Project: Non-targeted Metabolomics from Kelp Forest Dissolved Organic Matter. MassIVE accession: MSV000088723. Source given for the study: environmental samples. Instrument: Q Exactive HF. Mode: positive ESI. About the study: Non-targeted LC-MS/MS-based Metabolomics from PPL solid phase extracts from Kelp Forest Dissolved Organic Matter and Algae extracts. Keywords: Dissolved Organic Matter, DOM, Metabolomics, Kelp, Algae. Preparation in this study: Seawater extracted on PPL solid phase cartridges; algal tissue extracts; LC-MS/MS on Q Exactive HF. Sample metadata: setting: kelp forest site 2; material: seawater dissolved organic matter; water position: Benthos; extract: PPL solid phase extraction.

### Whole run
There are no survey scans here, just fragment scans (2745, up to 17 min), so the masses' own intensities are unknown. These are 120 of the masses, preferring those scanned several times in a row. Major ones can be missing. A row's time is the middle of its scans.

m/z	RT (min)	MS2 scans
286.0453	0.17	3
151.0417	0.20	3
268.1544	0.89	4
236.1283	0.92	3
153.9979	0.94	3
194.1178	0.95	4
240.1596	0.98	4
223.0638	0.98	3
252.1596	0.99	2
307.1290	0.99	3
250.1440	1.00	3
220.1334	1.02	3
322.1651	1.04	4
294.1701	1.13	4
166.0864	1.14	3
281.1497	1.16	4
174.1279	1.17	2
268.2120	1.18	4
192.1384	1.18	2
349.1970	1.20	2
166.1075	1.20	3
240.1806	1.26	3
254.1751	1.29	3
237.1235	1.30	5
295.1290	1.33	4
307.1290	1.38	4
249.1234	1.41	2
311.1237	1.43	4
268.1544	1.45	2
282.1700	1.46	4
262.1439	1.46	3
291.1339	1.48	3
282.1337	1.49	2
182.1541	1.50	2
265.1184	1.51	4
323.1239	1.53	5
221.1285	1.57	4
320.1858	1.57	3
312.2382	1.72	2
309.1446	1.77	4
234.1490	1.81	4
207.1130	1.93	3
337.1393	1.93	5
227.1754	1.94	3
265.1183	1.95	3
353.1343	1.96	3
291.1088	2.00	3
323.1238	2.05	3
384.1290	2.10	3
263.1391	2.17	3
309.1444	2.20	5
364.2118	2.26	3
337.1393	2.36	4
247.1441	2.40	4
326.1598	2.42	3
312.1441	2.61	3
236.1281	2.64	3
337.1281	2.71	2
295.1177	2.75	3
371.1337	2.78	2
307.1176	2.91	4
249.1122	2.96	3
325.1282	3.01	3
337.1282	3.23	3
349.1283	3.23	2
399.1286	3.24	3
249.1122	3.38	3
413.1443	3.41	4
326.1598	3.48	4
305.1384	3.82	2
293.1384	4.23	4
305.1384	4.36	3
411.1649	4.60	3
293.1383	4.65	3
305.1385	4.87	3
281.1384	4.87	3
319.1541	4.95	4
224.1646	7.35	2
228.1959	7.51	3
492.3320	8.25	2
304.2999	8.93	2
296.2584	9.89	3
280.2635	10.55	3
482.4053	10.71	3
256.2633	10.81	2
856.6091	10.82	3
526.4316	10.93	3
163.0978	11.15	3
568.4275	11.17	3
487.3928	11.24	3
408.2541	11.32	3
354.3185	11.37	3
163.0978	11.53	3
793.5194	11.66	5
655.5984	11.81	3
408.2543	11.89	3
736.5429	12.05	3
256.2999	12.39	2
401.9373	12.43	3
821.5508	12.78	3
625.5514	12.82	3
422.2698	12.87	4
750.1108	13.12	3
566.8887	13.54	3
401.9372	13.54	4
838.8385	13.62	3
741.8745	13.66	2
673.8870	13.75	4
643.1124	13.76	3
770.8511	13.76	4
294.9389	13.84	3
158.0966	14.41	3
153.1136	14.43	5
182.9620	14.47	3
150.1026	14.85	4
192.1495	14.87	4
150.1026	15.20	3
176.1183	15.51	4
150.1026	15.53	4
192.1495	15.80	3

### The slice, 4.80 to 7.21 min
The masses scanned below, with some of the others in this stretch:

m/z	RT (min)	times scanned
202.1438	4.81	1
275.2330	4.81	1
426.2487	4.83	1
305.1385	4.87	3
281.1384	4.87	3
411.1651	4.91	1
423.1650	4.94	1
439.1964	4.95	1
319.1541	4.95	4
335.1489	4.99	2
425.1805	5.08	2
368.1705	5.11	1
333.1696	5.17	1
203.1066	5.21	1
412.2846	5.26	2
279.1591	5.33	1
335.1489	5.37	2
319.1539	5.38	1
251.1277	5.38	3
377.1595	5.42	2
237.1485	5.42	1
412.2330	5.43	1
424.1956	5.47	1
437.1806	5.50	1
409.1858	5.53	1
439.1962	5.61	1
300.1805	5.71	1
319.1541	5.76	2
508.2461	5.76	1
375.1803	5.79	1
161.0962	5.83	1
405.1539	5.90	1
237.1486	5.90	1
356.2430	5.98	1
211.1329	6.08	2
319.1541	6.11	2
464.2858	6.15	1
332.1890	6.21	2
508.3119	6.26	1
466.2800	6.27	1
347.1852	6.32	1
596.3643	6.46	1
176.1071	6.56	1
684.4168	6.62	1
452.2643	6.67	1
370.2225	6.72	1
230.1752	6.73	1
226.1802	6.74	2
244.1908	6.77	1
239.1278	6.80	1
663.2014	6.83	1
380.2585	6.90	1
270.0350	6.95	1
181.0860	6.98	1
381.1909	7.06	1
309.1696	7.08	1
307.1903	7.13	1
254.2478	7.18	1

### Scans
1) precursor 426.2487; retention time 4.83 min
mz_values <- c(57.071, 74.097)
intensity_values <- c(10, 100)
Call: Formula candidates: C22H36NO7+, score 0.57. Small ions: 74.097 C4H12N+.

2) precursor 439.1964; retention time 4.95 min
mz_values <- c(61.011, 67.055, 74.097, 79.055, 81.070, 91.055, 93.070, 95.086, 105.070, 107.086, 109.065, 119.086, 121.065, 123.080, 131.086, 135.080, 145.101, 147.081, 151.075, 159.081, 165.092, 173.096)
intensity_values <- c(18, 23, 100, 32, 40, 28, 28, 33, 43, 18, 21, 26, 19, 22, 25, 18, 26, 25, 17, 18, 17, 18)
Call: Small ions: 165.092 C10H13O2+, 145.101 C11H13+, 131.086 C10H11+, 123.080 C8H11O+, 121.065 C8H9O+, 119.086 C9H11+, 109.065 C7H9O+, 107.086 C8H11+, 105.070 C8H9+, 95.086 C7H11+, 93.070 C7H9+, 91.055 C7H7+, 81.070 C6H9+, 79.055 C6H7+, 74.097 C4H12N+, 67.055 C5H7+.

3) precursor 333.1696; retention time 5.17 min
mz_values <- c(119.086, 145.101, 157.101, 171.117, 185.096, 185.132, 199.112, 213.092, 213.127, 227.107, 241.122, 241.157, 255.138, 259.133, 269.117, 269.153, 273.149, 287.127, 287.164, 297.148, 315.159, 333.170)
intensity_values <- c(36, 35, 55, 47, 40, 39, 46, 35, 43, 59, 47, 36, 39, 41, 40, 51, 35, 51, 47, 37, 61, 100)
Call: Composition C19H25O5+; not identified further. Estimated probability 1.00.
Peaks:
119.086 C9H11+
145.101 C11H13+
157.101 C12H13+
171.117 C13H15+
185.096 C13H13O+
185.132 C14H17+
199.112 C14H15O+
213.092 C14H13O2+
213.127 C15H17O+
227.107 C15H15O2+
241.122 C16H17O2+ (loss of C3H8O3)
259.133 C16H19O3+ (loss of C3H6O2)
273.149 C17H21O3+ (loss of C2H4O2)
333.170 precursor
Candidates for C19H24O5 [M+H]+, with the chance of each:
Nagilactone g, CC(C)C1OC(=O)C=C2C3(C)CCCC4(C)C(=O)OC(C43)C3OC213 6%
C=C(C)C1CCC2=CC(CC3(C)CC(=O)C(CC(=O)C1)O3)OC2=O 4%
other 90%

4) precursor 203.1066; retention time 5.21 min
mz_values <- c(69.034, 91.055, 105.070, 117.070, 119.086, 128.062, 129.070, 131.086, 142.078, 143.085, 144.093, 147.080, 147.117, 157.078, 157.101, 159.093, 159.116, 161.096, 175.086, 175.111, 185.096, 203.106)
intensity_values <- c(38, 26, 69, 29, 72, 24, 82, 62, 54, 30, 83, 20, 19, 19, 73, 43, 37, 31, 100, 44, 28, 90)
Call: Losses from the precursor: CO to 175.111, C2H2O to 161.096, CO2 to 159.116, CH2O2 to 157.101. Small ions: 161.096 C11H13O+, 159.093 C10H11N2+, 131.086 C10H11+, 129.070 C10H9+, 119.086 C9H11+, 117.070 C9H9+, 105.070 C8H9+, 91.055 C7H7+, 69.034 C4H5O+.

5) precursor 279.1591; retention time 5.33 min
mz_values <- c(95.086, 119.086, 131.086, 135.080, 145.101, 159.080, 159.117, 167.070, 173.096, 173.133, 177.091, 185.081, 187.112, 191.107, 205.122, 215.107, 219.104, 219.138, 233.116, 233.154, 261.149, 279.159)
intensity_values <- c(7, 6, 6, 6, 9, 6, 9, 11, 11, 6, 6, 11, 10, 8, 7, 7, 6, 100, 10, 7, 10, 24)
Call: Likely formula C16H22O4 ([M+H]+, ion C16H23O4+). Estimated probability 0.89.
Peaks:
95.086 C7H11+
119.086 C9H11+
131.086 C10H11+
135.080 C9H11O+
145.101 C11H13+
159.080 C11H11O+
159.117 C12H15+
167.070 C9H11O3+
173.096 C12H13O+
173.133 C13H17+
177.091 C11H13O2+
185.081 C9H13O4+ (loss of C7H10)
187.112 C13H15O+ (loss of C3H8O3)
191.107 C12H15O2+ (loss of C4H8O2)
205.122 C13H17O2+ (loss of C3H6O2)
215.107 C14H15O2+
219.138 C14H19O2+ (loss of C2H4O2)
233.154 C15H21O2+ (loss of CH2O2)
261.149 C16H21O3+ (loss of H2O)
279.159 precursor

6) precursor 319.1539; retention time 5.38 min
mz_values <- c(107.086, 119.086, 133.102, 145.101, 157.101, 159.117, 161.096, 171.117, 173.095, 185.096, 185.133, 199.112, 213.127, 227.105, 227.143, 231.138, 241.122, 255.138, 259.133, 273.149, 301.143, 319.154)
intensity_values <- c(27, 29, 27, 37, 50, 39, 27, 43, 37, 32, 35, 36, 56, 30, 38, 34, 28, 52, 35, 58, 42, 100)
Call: Likely formula C18H22O5 ([M+H]+, ion C18H23O5+). Estimated probability 0.79.
Peaks:
107.086 C8H11+
119.086 C9H11+
133.102 C10H13+
145.101 C11H13+
157.101 C12H13+
159.117 C12H15+
161.096 C11H13O+
171.117 C13H15+
185.096 C13H13O+
185.133 C14H17+
199.112 C14H15O+
231.138 C15H19O2+ (loss of C3H4O3)
241.122 C16H17O2+ (loss of C2H6O3)
255.138 C17H19O2+ (loss of CH2O2 + H2O)
259.133 C16H19O3+ (loss of C2H4O2)
273.149 C17H21O3+ (loss of CH2O2)
319.154 precursor

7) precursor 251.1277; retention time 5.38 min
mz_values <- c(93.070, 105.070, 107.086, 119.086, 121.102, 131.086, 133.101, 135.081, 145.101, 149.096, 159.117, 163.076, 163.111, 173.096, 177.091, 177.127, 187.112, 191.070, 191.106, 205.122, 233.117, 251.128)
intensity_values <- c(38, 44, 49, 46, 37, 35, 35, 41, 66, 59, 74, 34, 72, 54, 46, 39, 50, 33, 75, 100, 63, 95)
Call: Likely formula C14H18O4 ([M+H]+, ion C14H19O4+). Estimated probability 0.87.
Peaks:
93.070 C7H9+
105.070 C8H9+
107.086 C8H11+
119.086 C9H11+
121.102 C9H13+
131.086 C10H11+
133.101 C10H13+
135.081 C9H11O+
145.101 C11H13+
149.096 C10H13O+
159.117 C12H15+ (loss of C2H4O4)
163.076 C10H11O2+ (loss of C4H8O2)
163.111 C11H15O+ (loss of C3H4O3)
173.096 C12H13O+ (loss of C2H6O3)
177.091 C11H13O2+ (loss of C3H6O2)
177.127 C12H17O+ (loss of C2H2O3)
187.112 C13H15O+ (loss of CH2O2 + H2O)
191.106 C12H15O2+ (loss of C2H4O2)
205.122 C13H17O2+ (loss of CH2O2)
251.128 precursor

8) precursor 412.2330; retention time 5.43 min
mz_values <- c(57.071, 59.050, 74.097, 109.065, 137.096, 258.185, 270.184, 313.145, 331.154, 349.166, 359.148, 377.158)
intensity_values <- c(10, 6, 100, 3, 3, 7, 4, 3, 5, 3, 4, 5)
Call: Best ion formula, uncertain: C21H34NO7+. Estimated probability 0.61.
Peaks:
57.071 C4H9+
59.050 C3H7O+
74.097 C4H12N+

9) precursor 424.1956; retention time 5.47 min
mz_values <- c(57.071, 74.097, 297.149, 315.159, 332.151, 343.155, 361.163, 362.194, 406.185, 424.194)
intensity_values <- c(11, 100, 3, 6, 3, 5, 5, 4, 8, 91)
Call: Likely formula C19H31NO8 ([M+Na]+, ion C19H31NNaO8+). This ion alone may not settle the call. Estimated probability 0.81.
Peaks:
57.071 C4H9+
74.097 C4H12N+
361.163 C18H26NaO6+ (loss of CH5NO2)
406.185 C19H29NNaO7+ (loss of H2O)
424.194 precursor

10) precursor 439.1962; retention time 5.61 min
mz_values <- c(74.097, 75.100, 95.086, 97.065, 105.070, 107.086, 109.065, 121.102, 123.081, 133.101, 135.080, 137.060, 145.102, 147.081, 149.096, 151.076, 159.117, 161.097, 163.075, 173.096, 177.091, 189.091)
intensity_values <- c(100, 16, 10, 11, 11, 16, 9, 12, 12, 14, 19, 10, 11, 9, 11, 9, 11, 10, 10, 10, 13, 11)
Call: Best ion formula, uncertain: C22H31O9+. This ion alone may not settle the call. Estimated probability 0.89.
Peaks:
95.086 C7H11+
97.065 C6H9O+
105.070 C8H9+
107.086 C8H11+
109.065 C7H9O+
121.102 C9H13+
123.081 C8H11O+
133.101 C10H13+
135.080 C9H11O+
137.060 C8H9O2+
145.102 C11H13+
147.081 C10H11O+
149.096 C10H13O+
151.076 C9H11O2+
159.117 C12H15+
161.097 C11H13O+
163.075 C10H11O2+
173.096 C12H13O+
177.091 C11H13O2+
189.091 C12H13O2+

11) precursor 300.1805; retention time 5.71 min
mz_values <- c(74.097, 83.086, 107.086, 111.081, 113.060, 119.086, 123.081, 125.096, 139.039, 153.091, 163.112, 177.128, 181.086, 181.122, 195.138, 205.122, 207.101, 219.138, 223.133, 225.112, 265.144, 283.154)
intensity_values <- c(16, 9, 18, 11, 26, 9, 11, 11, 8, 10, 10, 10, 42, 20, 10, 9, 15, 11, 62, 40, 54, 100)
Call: Likely formula C15H22O5 ([M+NH4]+, ion C15H26NO5+). Estimated probability 0.97.
Peaks:
83.086 C6H11+
107.086 C8H11+
111.081 C7H11O+
113.060 C6H9O2+
119.086 C9H11+
123.081 C8H11O+
125.096 C8H13O+
139.039 C7H7O3+
153.091 C9H13O2+
163.112 C11H15O+
177.128 C12H17O+
181.086 C10H13O3+
181.122 C11H17O2+
195.138 C12H19O2+
205.122 C13H17O2+
207.101 C12H15O3+
223.133 C13H19O3+ (loss of C2H7NO2)
225.112 C12H17O4+ (loss of C3H9NO)
265.144 C15H21O4+ (loss of H2O + NH3)

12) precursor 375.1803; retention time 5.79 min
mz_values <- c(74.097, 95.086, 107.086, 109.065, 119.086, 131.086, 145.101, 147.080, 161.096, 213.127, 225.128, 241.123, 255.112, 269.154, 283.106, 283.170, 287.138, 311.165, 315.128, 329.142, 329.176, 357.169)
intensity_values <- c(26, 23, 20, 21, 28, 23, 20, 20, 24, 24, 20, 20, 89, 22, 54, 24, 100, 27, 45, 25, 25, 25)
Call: Losses from the precursor: CH2O2 to 329.176, CH2O2 + H2O to 311.165, C6H10O5 to 213.127. Small ions: 161.096 C11H13O+, 147.080 C10H11O+, 145.101 C11H13+, 131.086 C10H11+, 119.086 C9H11+, 109.065 C7H9O+, 107.086 C8H11+, 95.086 C7H11+, 74.097 C4H12N+.

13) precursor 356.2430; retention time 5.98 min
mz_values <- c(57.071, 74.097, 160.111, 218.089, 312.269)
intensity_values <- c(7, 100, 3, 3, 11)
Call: Best ion formula, uncertain: C19H34NO5+. This scan alone may not settle the call. Estimated probability 0.87.
Peaks:
57.071 C4H9+
74.097 C4H12N+

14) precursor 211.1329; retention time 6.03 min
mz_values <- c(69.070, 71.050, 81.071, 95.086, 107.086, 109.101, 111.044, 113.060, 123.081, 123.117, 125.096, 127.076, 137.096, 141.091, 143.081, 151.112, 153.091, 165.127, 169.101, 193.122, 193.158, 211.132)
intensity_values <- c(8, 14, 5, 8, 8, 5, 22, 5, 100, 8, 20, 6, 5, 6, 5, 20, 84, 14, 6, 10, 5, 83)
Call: Losses from the precursor: H2O to 193.122, CH2O2 to 165.127, C2H4O2 to 151.112. Small ions: 127.076 C7H11O2+, 125.096 C8H13O+, 123.117 C9H15+, 123.081 C8H11O+, 111.044 C6H7O2+, 109.101 C8H13+, 107.086 C8H11+, 95.086 C7H11+, 81.071 C6H9+, 71.050 C4H7O+, 69.070 C5H9+.

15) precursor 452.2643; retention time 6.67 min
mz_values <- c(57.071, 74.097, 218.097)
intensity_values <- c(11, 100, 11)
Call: Formula candidates: C24H38NO7+, score 0.75. If C24H38NO7+: fragments: 218.097 C16H12N+, 57.071 C4H9+.

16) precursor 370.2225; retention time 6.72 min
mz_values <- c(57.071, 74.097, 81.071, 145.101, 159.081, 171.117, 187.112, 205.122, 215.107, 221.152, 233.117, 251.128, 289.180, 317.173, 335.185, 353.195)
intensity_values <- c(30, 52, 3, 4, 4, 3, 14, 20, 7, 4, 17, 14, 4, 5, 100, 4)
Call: Composition C19H32NO6+; not identified further. Estimated probability 0.99.
Peaks:
57.071 C4H9+
145.101 C11H13+
159.081 C11H11O+
187.112 C13H15O+
205.122 C13H17O2+
251.128 C14H19O4+
289.180 C18H25O3+

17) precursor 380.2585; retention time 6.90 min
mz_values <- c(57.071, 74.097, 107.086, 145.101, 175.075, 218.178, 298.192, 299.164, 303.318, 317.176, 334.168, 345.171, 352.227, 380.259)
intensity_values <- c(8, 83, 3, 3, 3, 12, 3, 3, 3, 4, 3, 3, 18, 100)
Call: Formula candidates: C25H34NO2+, score 0.89. If right, neutral C25H33NO2, [M+H]+. If C25H34NO2+: fragment formulas: 352.227 C23H30NO2+, 74.097 C4H12N+, 57.071 C4H9+. Losses from the precursor: C2H4 to 352.227.

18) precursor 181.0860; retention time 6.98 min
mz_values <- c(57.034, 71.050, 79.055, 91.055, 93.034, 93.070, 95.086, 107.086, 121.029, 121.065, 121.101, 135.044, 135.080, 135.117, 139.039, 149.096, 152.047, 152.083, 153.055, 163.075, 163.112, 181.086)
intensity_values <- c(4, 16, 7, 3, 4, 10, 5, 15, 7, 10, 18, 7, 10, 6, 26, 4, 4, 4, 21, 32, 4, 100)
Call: Likely formula C10H12O3 ([M+H]+, ion C10H13O3+). Estimated probability 0.79.
Peaks:
57.034 C3H5O+
71.050 C4H7O+
79.055 C6H7+
91.055 C7H7+ (loss of C3H6O3)
93.034 C6H5O+ (loss of C4H8O2)
93.070 C7H9+ (loss of C3H4O3)
95.086 C7H11+ (loss of C3H2O3)
107.086 C8H11+ (loss of C2H2O3)
121.029 C7H5O2+ (loss of C3H8O)
121.065 C8H9O+ (loss of C2H4O2)
135.044 C8H7O2+ (loss of C2H6O)
135.080 C9H11O+ (loss of CH2O2)
139.039 C7H7O3+ (loss of C3H6)
152.047 C8H8O3+•
152.083 C9H12O2+•
153.055 C8H9O3+ (loss of C2H4)
163.075 C10H11O2+ (loss of H2O)
181.086 precursor
Candidates for C10H12O3 [M+H]+, with the chance of each:
1-(2,4-Dihydroxyphenyl)-1-butanone, CCCC(=O)c1ccc(O)cc1O 7%
4-hydroxy-6-[(E)-pent-1-enyl]pyran-2-one, CCCC=Cc1cc(O)cc(=O)o1 5%
other 88%

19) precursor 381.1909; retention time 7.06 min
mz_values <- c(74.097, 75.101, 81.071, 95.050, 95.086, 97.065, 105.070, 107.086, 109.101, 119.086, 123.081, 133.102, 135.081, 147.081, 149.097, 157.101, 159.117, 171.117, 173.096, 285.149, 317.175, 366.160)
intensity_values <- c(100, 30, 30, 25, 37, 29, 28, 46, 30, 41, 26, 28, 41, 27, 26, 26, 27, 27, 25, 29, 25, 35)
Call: Losses from the precursor: CH2O2 + H2O to 317.175. Small ions: 171.117 C13H15+, 159.117 C12H15+, 149.097 C10H13O+, 147.081 C10H11O+, 135.081 C9H11O+, 133.102 C10H13+, 123.081 C8H11O+, 119.086 C9H11+, 109.101 C8H13+, 107.086 C8H11+, 105.070 C8H9+, 97.065 C6H9O+, 95.086 C7H11+, 81.071 C6H9+, 74.097 C4H12N+.

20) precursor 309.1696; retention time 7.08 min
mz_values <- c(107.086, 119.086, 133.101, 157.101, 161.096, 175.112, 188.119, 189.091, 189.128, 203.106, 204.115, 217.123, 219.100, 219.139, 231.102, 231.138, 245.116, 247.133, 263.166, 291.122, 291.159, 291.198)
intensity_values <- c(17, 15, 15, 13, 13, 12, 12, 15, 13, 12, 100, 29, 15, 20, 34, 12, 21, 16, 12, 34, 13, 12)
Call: Likely formula C17H24O5 ([M+H]+, ion C17H25O5+). Estimated probability 0.84.
Peaks:
107.086 C8H11+
119.086 C9H11+
133.101 C10H13+
157.101 C12H13+
161.096 C11H13O+
175.112 C12H15O+
188.119 C13H16O+•
189.091 C12H13O2+
189.128 C13H17O+
203.106 C13H15O2+
204.115 C13H16O2+•
217.123 C14H17O2+ (loss of C3H8O3)
219.139 C14H19O2+ (loss of C3H6O3)
231.102 C14H15O3+
231.138 C15H19O2+ (loss of C2H6O3)
263.166 C16H23O3+ (loss of CH2O2)

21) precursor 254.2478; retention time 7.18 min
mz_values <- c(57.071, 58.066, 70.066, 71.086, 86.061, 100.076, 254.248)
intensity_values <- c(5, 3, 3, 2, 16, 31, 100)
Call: Composition C16H32NO+; not identified further. Estimated probability 0.99.
Peaks:
57.071 C4H9+
58.066 C3H8N+
70.066 C4H8N+
71.086 C5H11+
86.061 C4H8NO+
100.076 C5H10NO+
254.248 precursor

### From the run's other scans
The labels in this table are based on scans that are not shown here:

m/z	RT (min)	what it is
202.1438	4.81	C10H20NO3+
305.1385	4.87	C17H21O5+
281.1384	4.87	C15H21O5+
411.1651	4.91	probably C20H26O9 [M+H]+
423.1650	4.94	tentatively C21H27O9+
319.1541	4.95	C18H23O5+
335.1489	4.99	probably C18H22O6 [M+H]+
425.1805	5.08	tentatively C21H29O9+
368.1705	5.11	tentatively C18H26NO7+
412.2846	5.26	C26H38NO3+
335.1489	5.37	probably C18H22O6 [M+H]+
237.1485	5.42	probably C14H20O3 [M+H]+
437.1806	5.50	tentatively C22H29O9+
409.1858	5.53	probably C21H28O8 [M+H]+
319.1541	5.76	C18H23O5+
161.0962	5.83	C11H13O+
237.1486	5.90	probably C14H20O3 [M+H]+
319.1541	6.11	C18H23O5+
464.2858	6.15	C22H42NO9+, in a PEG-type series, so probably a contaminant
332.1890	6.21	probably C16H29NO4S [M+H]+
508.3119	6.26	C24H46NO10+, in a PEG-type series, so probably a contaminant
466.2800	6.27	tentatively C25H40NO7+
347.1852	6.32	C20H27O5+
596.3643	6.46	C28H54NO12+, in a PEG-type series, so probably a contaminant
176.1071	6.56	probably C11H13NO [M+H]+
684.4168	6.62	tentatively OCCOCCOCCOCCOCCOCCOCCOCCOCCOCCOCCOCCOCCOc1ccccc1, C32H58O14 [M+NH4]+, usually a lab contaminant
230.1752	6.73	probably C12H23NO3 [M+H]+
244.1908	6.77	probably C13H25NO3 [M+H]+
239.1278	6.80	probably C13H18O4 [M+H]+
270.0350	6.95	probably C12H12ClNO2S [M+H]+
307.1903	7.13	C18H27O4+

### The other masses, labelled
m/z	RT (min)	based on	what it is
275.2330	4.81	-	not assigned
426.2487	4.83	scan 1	not assigned
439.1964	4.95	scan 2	not assigned
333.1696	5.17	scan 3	C19H25O5+
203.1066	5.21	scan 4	not assigned
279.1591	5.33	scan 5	probably C16H22O4 [M+H]+
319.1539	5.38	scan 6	probably C18H22O5 [M+H]+
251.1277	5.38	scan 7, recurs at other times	probably C14H18O4 [M+H]+ (perhaps background, or a peak's tail)
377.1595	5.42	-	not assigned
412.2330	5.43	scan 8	tentatively C21H34NO7+
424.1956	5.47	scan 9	probably C19H31NO8 [M+Na]+
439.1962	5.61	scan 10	tentatively C22H31O9+
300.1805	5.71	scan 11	probably C15H22O5 [M+NH4]+
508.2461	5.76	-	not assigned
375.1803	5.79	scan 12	not assigned
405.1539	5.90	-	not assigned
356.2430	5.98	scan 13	tentatively C19H34NO5+
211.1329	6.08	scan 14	not assigned
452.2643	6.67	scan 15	not assigned
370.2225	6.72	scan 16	C19H32NO6+
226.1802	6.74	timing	probably [M+H-H2O]+ of the molecule that gives 244.1908 (C13H25NO3)
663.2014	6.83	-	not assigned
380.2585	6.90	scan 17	not assigned
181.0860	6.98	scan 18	probably C10H12O3 [M+H]+
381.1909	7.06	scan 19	not assigned
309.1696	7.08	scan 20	probably C17H24O5 [M+H]+
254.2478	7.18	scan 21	C16H32NO+

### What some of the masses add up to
- At 6.77 min, 2 masses probably come from one molecule, C13H25NO3: 244.1908 [M+H]+ and 226.1802 [M+H-H2O]+.